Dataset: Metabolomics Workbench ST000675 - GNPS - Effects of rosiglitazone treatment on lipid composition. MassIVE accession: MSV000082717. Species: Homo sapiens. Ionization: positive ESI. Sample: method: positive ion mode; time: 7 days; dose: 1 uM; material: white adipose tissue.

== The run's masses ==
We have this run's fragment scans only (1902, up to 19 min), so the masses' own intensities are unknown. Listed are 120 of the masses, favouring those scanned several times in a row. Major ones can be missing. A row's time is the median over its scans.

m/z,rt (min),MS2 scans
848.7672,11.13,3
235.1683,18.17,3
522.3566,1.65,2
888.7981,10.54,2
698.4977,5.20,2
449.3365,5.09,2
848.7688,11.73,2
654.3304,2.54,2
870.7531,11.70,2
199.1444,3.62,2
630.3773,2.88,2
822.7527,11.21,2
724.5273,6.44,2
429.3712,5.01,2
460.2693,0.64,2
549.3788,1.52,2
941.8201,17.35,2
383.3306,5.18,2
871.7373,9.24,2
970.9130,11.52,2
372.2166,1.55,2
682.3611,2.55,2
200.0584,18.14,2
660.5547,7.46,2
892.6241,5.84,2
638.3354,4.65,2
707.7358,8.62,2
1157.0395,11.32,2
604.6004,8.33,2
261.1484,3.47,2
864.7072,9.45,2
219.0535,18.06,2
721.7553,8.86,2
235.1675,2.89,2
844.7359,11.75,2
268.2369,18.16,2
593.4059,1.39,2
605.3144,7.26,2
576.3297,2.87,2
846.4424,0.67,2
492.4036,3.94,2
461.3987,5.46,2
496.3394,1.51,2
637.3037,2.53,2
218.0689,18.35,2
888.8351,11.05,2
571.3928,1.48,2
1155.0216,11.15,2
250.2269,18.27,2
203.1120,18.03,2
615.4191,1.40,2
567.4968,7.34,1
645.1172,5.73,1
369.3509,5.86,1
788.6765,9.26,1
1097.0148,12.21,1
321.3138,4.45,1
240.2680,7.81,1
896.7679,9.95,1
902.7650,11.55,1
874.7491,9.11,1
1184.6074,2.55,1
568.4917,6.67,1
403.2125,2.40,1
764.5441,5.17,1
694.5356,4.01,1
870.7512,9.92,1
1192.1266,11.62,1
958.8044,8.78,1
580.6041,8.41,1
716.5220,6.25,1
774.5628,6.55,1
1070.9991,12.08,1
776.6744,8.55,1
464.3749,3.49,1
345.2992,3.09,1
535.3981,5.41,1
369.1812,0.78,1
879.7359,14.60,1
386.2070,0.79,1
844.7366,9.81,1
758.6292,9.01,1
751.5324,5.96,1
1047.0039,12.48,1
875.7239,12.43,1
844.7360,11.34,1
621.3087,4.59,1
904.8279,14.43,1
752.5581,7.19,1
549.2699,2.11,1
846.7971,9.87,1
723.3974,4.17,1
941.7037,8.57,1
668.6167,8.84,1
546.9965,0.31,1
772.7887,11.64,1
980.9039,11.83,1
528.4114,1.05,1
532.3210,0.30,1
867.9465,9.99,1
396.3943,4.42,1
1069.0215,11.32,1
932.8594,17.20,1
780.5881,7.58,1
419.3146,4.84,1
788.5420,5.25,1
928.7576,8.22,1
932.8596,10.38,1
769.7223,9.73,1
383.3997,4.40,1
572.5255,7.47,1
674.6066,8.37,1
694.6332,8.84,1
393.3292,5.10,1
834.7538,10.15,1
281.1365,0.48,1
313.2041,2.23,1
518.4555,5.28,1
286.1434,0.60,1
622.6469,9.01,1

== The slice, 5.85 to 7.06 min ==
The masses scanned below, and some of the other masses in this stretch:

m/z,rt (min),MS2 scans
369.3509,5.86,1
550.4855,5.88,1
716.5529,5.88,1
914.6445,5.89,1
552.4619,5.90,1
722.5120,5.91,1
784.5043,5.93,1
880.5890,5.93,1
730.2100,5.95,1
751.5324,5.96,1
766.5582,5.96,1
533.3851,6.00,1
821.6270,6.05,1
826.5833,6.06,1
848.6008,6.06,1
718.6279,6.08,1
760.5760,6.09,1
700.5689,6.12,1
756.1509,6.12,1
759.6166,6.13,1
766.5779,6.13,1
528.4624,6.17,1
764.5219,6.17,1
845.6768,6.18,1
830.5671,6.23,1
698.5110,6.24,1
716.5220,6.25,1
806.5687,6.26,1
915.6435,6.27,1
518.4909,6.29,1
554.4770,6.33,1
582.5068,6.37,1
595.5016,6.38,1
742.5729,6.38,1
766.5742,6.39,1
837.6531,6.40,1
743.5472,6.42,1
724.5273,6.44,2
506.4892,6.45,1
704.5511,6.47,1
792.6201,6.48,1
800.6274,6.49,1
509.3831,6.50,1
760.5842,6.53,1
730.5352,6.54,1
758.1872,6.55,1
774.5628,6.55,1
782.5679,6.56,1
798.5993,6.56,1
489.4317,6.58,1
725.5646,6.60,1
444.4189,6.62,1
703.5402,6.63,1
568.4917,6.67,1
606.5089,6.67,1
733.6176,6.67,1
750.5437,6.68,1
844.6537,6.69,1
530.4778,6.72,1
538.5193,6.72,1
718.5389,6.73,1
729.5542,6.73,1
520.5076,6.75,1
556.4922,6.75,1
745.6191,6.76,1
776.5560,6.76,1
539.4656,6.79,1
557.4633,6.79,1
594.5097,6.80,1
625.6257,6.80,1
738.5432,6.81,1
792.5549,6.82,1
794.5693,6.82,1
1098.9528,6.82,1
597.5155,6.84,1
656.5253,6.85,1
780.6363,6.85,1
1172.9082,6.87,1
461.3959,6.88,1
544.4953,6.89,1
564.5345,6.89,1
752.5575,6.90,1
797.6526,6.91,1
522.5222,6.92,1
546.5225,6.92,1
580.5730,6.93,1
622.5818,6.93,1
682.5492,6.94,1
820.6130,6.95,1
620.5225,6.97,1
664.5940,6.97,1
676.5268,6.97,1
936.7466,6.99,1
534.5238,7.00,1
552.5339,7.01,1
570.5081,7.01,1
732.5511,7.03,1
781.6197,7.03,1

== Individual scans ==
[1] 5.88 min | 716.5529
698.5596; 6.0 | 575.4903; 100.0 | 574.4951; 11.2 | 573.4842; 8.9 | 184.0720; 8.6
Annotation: Tentative composition C40H79NO7P+. A better scan would help confirm this.

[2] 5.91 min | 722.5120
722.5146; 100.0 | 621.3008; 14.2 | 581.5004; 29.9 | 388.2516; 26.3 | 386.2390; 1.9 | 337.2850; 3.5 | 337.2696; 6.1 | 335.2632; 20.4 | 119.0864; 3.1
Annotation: Tentative composition C41H73NO7P+. Confidence 0.80. Likely class: Glycerophospholipids.
Annotated peaks:
m/z 722.5146 precursor
m/z 388.2516 C23H34NO4+
m/z 337.2850 C18H42O3P+
m/z 335.2632 C24H33N+•
m/z 119.0864 C9H11+

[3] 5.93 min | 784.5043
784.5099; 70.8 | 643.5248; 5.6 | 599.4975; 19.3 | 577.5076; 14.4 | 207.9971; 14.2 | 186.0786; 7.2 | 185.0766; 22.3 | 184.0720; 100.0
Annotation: Tentative composition C40H76NNaO10P+. Confidence 0.67. Likely class: Glycerophospholipids.
Annotated peaks:
m/z 784.5099 precursor
m/z 207.9971 C3H8NNaO6P+

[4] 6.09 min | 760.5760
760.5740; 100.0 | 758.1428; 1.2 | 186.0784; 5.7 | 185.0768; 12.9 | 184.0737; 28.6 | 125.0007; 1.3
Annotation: Likely the lipid PC 34:2 (C42H80NO8P, [M+H]+). What was isolated is the M+2 isotope of that ion. Confidence 0.87.

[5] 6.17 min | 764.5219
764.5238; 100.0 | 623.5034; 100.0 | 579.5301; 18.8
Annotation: Composition C43H75NO8P+; not identified further. A better scan would help confirm this.

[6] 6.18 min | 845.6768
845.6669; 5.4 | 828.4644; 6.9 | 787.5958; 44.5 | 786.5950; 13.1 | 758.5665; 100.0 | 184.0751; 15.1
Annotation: Tentative composition C47H94N2O8P+.
Annotated peaks:
m/z 845.6669 precursor
m/z 787.5958 C43H84N2O8P+ loss of C4H10
m/z 758.5665 C42H81NO8P+ loss of C5H13N

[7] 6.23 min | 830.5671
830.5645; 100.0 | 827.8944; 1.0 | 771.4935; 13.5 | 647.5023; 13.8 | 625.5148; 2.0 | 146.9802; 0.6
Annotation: Ion C46H82NNaO8P+, likely [M+Na]+ of C46H82NO8P; structure open. Confidence 0.81. Likely class: Glycerophospholipids.
Annotated peaks:
m/z 830.5645 precursor
m/z 771.4935 C43H73NaO8P+ loss of C3H9N

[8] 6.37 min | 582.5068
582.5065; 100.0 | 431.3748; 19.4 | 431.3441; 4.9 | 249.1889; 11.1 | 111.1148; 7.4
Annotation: Tentative composition C35H68NO5+.

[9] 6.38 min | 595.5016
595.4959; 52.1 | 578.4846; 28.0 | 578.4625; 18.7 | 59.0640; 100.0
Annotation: Tentative composition C35H67N2O5+.

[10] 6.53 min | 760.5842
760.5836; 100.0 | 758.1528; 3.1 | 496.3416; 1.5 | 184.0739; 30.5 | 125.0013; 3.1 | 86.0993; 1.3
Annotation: Level 3: PC 34:1 | C42H82NO8P | [M+H]+. Sum composition; the individual chains are not resolved.
Annotated peaks:
m/z 760.5836 precursor
m/z 496.3416 C24H51NO7P+
m/z 184.0739 C5H15NO4P+
m/z 125.0013 C2H6O4P+

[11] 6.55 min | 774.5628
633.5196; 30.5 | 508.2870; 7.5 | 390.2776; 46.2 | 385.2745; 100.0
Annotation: A weak lead: PS O-36:2, C42H80NO9P, [M+H]+. Confidence 0.64.

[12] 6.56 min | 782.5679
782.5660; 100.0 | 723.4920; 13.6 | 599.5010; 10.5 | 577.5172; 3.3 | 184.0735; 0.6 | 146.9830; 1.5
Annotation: Elutes with scan 10, and the two masses fit one molecule, C42H82NO8P, as [M+H]+ there and [M+Na]+ here. Lipid PC 34:1 (C42H82NO8P, [M+Na]+); chains and positions are not fixed. Confidence 0.94.
Annotated peaks:
m/z 782.5660 precursor
m/z 723.4920 C39H73NaO8P+ loss of C3H9N
m/z 146.9830 C2H5NaO4P+

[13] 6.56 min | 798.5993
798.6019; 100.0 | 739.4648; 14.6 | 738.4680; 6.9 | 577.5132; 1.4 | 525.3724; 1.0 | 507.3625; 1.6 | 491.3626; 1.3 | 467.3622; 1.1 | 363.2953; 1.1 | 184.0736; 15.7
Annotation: Composition C45H85NO8P+; not identified further.

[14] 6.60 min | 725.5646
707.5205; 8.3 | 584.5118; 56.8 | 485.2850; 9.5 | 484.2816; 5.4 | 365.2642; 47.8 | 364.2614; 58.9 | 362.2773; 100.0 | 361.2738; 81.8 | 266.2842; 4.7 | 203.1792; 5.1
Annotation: Ranked ion formulas (unconfirmed): C41H77N2O8+ 0.10.

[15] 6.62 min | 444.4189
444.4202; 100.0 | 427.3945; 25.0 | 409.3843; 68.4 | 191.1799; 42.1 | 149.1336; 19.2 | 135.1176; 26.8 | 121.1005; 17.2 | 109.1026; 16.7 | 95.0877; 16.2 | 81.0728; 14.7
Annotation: Ion C30H54NO+, likely [M+NH4]+ of C30H50O; structure open. Confidence 0.86. Likely class: Prenol lipids.
Annotated peaks:
m/z 444.4202 precursor
m/z 427.3945 C30H51O+ loss of NH3
m/z 409.3843 C30H49+ loss of H2O + NH3
m/z 191.1799 C14H23+
m/z 149.1336 C11H17+
m/z 135.1176 C10H15+
m/z 121.1005 C9H13+
m/z 109.1026 C8H13+

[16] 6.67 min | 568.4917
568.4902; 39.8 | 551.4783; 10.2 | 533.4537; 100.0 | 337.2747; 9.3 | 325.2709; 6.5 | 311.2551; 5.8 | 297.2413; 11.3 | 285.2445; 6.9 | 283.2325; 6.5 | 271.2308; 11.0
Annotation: Composition C34H66NO5+; not identified further. A better scan would help confirm this.

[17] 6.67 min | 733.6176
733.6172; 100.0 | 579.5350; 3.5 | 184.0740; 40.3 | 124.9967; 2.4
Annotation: Lipid: SM 36:0;O2 (C41H85N2O6P, [M+H]+).
Annotated peaks:
m/z 733.6172 precursor
m/z 184.0740 C5H15NO4P+

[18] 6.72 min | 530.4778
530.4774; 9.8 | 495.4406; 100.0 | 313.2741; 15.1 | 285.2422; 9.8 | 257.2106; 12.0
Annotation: Tentative composition C31H64NO5+.
Annotated peaks:
m/z 530.4774 precursor
m/z 495.4406 C31H59O4+ loss of H2O + NH3
m/z 313.2741 C19H37O3+
m/z 285.2422 C17H33O3+
m/z 257.2106 C15H29O3+

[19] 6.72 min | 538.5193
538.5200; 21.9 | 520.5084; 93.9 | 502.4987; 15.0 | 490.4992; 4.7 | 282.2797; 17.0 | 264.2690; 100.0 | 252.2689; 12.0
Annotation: Cer 18:1;O2/16:0, C34H67NO3, [M+H]+; ceramide by its class-specific fragments.
Annotated peaks:
m/z 538.5200 precursor
m/z 520.5084 C34H66NO2+ loss of H2O
m/z 502.4987 C34H64NO+ loss of 2 H2O
m/z 490.4992 C33H64NO+ loss of CH4O2
m/z 282.2797 C18H36NO+
m/z 264.2690 C18H34N+
m/z 252.2689 C17H34N+

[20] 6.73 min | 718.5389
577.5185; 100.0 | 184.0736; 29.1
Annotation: Composition C39H77NO8P+; not identified further. Confidence 0.99. Likely class: Glycerophospholipids.
Annotated peaks:
m/z 577.5185 C37H69O4+
m/z 184.0736 C5H15NO4P+

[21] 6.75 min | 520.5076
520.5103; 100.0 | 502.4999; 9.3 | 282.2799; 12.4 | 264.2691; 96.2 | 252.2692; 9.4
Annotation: Appears at about the same time as scan 19, and together they fit one molecule, C34H67NO3, as [M+H]+ there and [M+H-H2O]+ here. So this ion is probably C34H66NO2+.
Annotated peaks:
m/z 520.5103 precursor
m/z 502.4999 C34H64NO+ loss of H2O
m/z 282.2799 C18H36NO+
m/z 264.2691 C18H34N+
m/z 252.2692 C17H34N+

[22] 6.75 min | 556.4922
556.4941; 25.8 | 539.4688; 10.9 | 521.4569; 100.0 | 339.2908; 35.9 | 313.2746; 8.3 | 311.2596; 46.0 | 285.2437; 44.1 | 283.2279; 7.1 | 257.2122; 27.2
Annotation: Fragments are those of a diacylglycerol. Mass fits DG 30:1, C33H62O5, as [M+NH4]+.
Annotated peaks:
m/z 556.4941 precursor
m/z 539.4688 C33H63O5+ loss of NH3
m/z 521.4569 C33H61O4+ loss of H2O + NH3
m/z 339.2908 C21H39O3+
m/z 313.2746 C19H37O3+
m/z 311.2596 C19H35O3+
m/z 285.2437 C17H33O3+
m/z 283.2279 C17H31O3+
m/z 257.2122 C15H29O3+

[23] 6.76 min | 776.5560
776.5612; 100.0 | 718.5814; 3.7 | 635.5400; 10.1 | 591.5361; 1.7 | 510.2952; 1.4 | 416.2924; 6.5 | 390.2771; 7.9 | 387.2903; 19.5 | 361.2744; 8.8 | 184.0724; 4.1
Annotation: Composition C45H79NO7P+; not identified further. Confidence 0.99. Likely class: Glycerophospholipids.
Annotated peaks:
m/z 776.5612 precursor
m/z 591.5361 C38H71O4+
m/z 416.2924 C22H43NO4P+
m/z 390.2771 C20H41NO4P+
m/z 387.2903 C25H39O3+
m/z 361.2744 C23H37O3+
m/z 184.0724 C5H15NO4P+

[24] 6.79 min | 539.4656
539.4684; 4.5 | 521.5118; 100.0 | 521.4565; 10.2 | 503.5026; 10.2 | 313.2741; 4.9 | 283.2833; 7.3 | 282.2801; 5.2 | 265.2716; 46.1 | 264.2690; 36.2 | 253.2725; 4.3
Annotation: Comes out with scan 22, and the two masses fit one molecule, C33H62O5, as [M+NH4]+ there and [M+H]+ here. The ion is then C33H63O5+.

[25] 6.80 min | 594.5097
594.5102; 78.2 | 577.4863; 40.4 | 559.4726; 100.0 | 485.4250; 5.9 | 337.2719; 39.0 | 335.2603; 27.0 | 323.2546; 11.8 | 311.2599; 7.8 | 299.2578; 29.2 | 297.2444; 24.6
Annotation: DG 33:3, C36H64O5, [M+NH4]+; diacylglycerol by its class-specific fragments.
Annotated peaks:
m/z 594.5102 precursor
m/z 577.4863 C36H65O5+ loss of NH3
m/z 559.4726 C36H63O4+ loss of H2O + NH3
m/z 335.2603 C21H35O3+
m/z 311.2599 C19H35O3+
m/z 299.2578 C18H35O3+
m/z 297.2444 C18H33O3+

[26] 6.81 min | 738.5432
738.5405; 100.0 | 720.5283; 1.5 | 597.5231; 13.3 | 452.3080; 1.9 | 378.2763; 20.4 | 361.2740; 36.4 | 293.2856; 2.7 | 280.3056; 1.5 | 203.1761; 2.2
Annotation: Ion C42H77NO7P+, likely [M+H]+ of C42H76NO7P; structure open. Confidence 0.99. Likely class: Glycerophospholipids.
Annotated peaks:
m/z 738.5405 precursor
m/z 597.5231 C40H69O3+
m/z 378.2763 C19H41NO4P+
m/z 361.2740 C23H37O3+
m/z 293.2856 C20H37O+

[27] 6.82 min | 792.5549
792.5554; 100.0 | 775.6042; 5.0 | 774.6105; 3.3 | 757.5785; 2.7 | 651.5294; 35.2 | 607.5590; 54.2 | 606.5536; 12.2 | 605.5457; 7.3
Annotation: Tentative composition C45H79NO8P+. Confidence 0.61.

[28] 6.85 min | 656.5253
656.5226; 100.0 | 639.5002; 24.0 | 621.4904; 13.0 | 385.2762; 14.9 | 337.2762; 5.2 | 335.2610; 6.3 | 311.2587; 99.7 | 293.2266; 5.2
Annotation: Fragments are those of a diacylglycerol. Mass fits DG 16:1_22:6, C41H66O5, as [M+NH4]+. Double-bond positions are not determined.
Annotated peaks:
m/z 656.5226 precursor
m/z 639.5002 C41H67O5+ loss of NH3
m/z 621.4904 C41H65O4+ loss of H2O + NH3
m/z 385.2762 C25H37O3+
m/z 337.2762 C21H37O3+
m/z 311.2587 C19H35O3+
m/z 293.2266 C22H29+

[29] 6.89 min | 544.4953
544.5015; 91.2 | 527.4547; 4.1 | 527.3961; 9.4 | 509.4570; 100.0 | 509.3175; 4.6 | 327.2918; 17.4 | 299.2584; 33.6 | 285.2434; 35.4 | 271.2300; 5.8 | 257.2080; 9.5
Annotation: Level 3: DG 29:0 | C32H62O5 | [M+NH4]+. Only the total of carbons and double bonds is known.
Annotated peaks:
m/z 509.4570 C32H61O4+ loss of H2O + NH3
m/z 327.2918 C20H39O3+
m/z 299.2584 C18H35O3+
m/z 285.2434 C17H33O3+

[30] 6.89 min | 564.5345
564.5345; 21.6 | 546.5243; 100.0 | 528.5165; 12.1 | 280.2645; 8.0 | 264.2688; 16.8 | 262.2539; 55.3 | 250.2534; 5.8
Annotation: A weak lead: Cer 36:2;O2, C36H69NO3, [M+H]+. Confidence 0.58.
Annotated peaks:
m/z 564.5345 precursor
m/z 546.5243 C36H68NO2+ loss of H2O
m/z 528.5165 C36H66NO+ loss of 2 H2O
m/z 280.2645 C18H34NO+
m/z 264.2688 C18H34N+
m/z 262.2539 C18H32N+
m/z 250.2534 C17H32N+

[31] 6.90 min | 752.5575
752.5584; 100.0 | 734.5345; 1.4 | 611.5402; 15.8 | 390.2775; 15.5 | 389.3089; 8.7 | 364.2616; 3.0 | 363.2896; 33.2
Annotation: Ion C43H79NO7P+, likely [M+H]+ of C43H78NO7P; structure open. Confidence 0.95. Likely class: Glycerophospholipids.
Annotated peaks:
m/z 752.5584 precursor
m/z 611.5402 C41H71O3+
m/z 364.2616 C18H39NO4P+
m/z 363.2896 C23H39O3+

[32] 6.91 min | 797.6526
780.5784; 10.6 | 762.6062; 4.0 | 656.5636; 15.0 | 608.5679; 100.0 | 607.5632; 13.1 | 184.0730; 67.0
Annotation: Formula only (level 4): ion C46H90N2O6P+; adduct uncertain.
Annotated peaks:
m/z 184.0730 C5H15NO4P+

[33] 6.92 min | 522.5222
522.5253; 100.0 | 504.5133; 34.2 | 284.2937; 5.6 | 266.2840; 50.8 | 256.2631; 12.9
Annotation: Composition C34H68NO2+; not identified further. Confidence 1.00.
Annotated peaks:
m/z 522.5253 precursor
m/z 504.5133 C34H66NO+ loss of H2O
m/z 284.2937 C18H38NO+
m/z 266.2840 C18H36N+
m/z 256.2631 C16H34NO+

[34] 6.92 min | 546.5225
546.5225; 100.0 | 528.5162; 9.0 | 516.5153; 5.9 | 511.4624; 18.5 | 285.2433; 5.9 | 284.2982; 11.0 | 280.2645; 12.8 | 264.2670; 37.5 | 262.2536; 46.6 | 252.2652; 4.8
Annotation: Comes out with scan 30, and the two masses fit one molecule, C36H69NO3, as [M+H]+ there and [M+H-H2O]+ here. The ion is then C36H68NO2+.

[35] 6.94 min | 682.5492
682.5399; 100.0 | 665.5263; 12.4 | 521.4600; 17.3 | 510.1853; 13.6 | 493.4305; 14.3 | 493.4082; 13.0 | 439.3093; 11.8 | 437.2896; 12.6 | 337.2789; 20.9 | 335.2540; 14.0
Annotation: Neutral losses: NH3 to 665.5263.

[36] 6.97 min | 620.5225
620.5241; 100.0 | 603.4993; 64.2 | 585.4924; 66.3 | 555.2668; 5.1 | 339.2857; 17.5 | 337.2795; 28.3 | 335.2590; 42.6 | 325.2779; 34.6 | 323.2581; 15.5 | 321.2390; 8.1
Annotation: Composition C38H70NO5+; not identified further. Confidence 1.00. Likely class: Glycerolipids.
Annotated peaks:
m/z 620.5241 precursor
m/z 603.4993 C38H67O5+ loss of NH3
m/z 585.4924 C38H65O4+ loss of H2O + NH3
m/z 337.2795 C24H35N+•
m/z 335.2590 C21H35O3+
m/z 325.2779 C23H35N+•
m/z 323.2581 C20H35O3+

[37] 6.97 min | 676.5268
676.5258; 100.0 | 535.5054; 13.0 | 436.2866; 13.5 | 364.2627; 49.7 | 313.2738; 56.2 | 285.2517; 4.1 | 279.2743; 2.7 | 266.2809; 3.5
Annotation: A weak lead: PE O-32:1, C37H74NO7P, [M+H]+. Confidence 0.62.
Annotated peaks:
m/z 676.5258 precursor
m/z 313.2738 C19H37O3+

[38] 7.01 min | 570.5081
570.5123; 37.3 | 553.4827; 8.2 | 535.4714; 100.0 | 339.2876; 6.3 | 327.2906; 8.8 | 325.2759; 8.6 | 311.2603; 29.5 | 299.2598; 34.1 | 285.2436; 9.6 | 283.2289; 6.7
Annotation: Fragments are those of a diacylglycerol. Mass fits DG 15:0_16:1, C34H64O5, as [M+NH4]+.
Annotated peaks:
m/z 570.5123 precursor
m/z 553.4827 C34H65O5+ loss of NH3
m/z 535.4714 C34H63O4+ loss of H2O + NH3
m/z 327.2906 C20H39O3+
m/z 325.2759 C20H37O3+
m/z 311.2603 C19H35O3+
m/z 299.2598 C18H35O3+
m/z 285.2436 C17H33O3+
m/z 283.2289 C17H31O3+

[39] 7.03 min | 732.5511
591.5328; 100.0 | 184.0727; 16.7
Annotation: Composition C40H79NO8P+; not identified further. Confidence 0.91. Likely class: Glycerophospholipids.
Annotated peaks:
m/z 591.5328 C38H71O4+
m/z 184.0727 C5H15NO4P+

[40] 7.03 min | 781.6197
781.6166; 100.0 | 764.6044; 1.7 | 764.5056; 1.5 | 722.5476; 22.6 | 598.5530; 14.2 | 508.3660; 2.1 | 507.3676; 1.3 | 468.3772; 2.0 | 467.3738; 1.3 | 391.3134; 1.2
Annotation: Ion C43H87N2NaO6P+, likely [M+Na]+ of C43H87N2O6P; structure open. Confidence 0.91. Likely class: Sphingolipids.
Annotated peaks:
m/z 781.6166 precursor
m/z 722.5476 C40H78NNaO6P+ loss of C3H9N

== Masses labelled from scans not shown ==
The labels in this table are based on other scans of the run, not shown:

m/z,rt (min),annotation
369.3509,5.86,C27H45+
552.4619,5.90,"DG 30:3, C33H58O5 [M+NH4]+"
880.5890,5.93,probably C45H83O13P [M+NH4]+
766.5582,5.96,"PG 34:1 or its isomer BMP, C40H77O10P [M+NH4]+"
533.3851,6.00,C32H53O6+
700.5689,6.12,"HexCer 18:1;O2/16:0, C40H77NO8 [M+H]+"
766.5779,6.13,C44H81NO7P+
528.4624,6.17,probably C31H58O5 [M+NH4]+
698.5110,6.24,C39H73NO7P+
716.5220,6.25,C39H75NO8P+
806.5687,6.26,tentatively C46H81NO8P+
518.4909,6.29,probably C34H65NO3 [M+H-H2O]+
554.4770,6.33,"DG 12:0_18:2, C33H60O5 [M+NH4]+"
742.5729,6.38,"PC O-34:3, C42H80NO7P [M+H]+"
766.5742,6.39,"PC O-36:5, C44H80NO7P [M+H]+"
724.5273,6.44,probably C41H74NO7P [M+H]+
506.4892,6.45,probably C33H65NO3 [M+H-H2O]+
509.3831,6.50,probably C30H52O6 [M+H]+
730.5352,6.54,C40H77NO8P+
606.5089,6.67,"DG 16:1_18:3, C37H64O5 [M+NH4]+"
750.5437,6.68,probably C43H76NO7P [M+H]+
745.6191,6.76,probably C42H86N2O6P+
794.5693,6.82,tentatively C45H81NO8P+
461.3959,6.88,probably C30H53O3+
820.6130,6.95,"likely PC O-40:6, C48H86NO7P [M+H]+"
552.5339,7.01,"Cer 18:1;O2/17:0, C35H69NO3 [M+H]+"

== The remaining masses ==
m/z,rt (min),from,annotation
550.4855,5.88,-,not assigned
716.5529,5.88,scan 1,tentatively C40H79NO7P+
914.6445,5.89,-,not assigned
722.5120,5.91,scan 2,tentatively C41H73NO7P+
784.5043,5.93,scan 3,tentatively C40H76NNaO10P+
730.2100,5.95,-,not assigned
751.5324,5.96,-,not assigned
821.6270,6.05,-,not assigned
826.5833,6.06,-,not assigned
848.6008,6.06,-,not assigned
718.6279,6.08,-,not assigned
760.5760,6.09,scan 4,perhaps an isotope peak of C42H81NO8P+
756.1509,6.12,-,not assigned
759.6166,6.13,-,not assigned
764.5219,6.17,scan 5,probably C43H75NO8P+
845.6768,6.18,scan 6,tentatively C47H94N2O8P+
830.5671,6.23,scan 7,probably C46H82NO8P [M+Na]+
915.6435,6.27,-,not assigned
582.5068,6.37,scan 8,tentatively C35H68NO5+
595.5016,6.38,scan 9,tentatively C35H67N2O5+
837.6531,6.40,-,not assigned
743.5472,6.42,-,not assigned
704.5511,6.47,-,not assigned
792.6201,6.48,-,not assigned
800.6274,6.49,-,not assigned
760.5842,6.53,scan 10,"PC 34:1, C42H82NO8P [M+H]+"
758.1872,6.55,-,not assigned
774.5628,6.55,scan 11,"tentatively PS O-36:2, C42H80NO9P [M+H]+"
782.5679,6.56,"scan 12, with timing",probably [M+Na]+ of the molecule that gives 760.5842 (PC 34:1)
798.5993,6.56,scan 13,probably C45H85NO8P+
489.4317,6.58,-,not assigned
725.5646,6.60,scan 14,not assigned
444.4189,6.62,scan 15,probably C30H50O [M+NH4]+
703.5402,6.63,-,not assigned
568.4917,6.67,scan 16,probably C34H66NO5+
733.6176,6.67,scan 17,"SM 36:0;O2, C41H85N2O6P [M+H]+"
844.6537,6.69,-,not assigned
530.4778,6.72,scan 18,tentatively C31H64NO5+
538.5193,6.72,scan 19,"Cer 18:1;O2/16:0, C34H67NO3 [M+H]+"
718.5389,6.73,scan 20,C39H77NO8P+
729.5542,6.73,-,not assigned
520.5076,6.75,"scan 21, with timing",probably [M+H-H2O]+ of the molecule that gives 538.5193 (Cer 18:1;O2/16:0)
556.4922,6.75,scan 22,"DG 30:1, C33H62O5 [M+NH4]+"
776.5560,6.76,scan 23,C45H79NO7P+
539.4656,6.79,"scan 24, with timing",probably [M+H]+ of the molecule that gives 556.4922 (DG 30:1)
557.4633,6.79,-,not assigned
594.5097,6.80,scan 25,"DG 33:3, C36H64O5 [M+NH4]+"
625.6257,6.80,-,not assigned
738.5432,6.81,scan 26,probably C42H76NO7P [M+H]+
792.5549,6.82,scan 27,tentatively C45H79NO8P+
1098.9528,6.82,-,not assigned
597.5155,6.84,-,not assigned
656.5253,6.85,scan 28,"DG 16:1_22:6, C41H66O5 [M+NH4]+"
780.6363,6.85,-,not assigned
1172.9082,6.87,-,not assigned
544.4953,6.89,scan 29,"DG 29:0, C32H62O5 [M+NH4]+"
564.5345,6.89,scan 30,"tentatively Cer 36:2;O2, C36H69NO3 [M+H]+"
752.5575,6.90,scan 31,probably C43H78NO7P [M+H]+
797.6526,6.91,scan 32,C46H90N2O6P+
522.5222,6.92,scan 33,C34H68NO2+
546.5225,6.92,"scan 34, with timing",probably [M+H-H2O]+ of the molecule that gives 564.5345 (tentatively Cer 36:2;O2)
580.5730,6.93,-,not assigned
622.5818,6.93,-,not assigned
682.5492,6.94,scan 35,not assigned
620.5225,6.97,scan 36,C38H70NO5+
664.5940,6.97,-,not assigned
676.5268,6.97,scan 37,"tentatively PE O-32:1, C37H74NO7P [M+H]+"
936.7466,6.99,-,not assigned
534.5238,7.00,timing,probably [M+H-H2O]+ of the molecule that gives 552.5339 (Cer 18:1;O2/17:0)
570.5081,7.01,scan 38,"DG 15:0_16:1, C34H64O5 [M+NH4]+"
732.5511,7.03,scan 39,C40H79NO8P+
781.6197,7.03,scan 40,probably C43H87N2O6P [M+Na]+

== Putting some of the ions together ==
- At 6.53 min, 2 masses probably come from one molecule, PC 34:1 (C42H82NO8P): 760.5842 [M+H]+ and 782.5679 [M+Na]+.
- At 6.72 min, 2 masses probably come from one molecule, Cer 18:1;O2/16:0 (C34H67NO3): 538.5193 [M+H]+ and 520.5076 [M+H-H2O]+.
- At 6.75 min, 2 masses probably come from one molecule, DG 30:1 (C33H62O5): 556.4922 [M+NH4]+ and 539.4656 [M+H]+.
- At 6.89 min, 2 masses probably come from one molecule, tentatively Cer 36:2;O2 (C36H69NO3): 564.5345 [M+H]+ and 546.5225 [M+H-H2O]+.
- At 7.01 min, 2 masses probably come from one molecule, Cer 18:1;O2/17:0 (C35H69NO3): 552.5339 [M+H]+ and 534.5238 [M+H-H2O]+.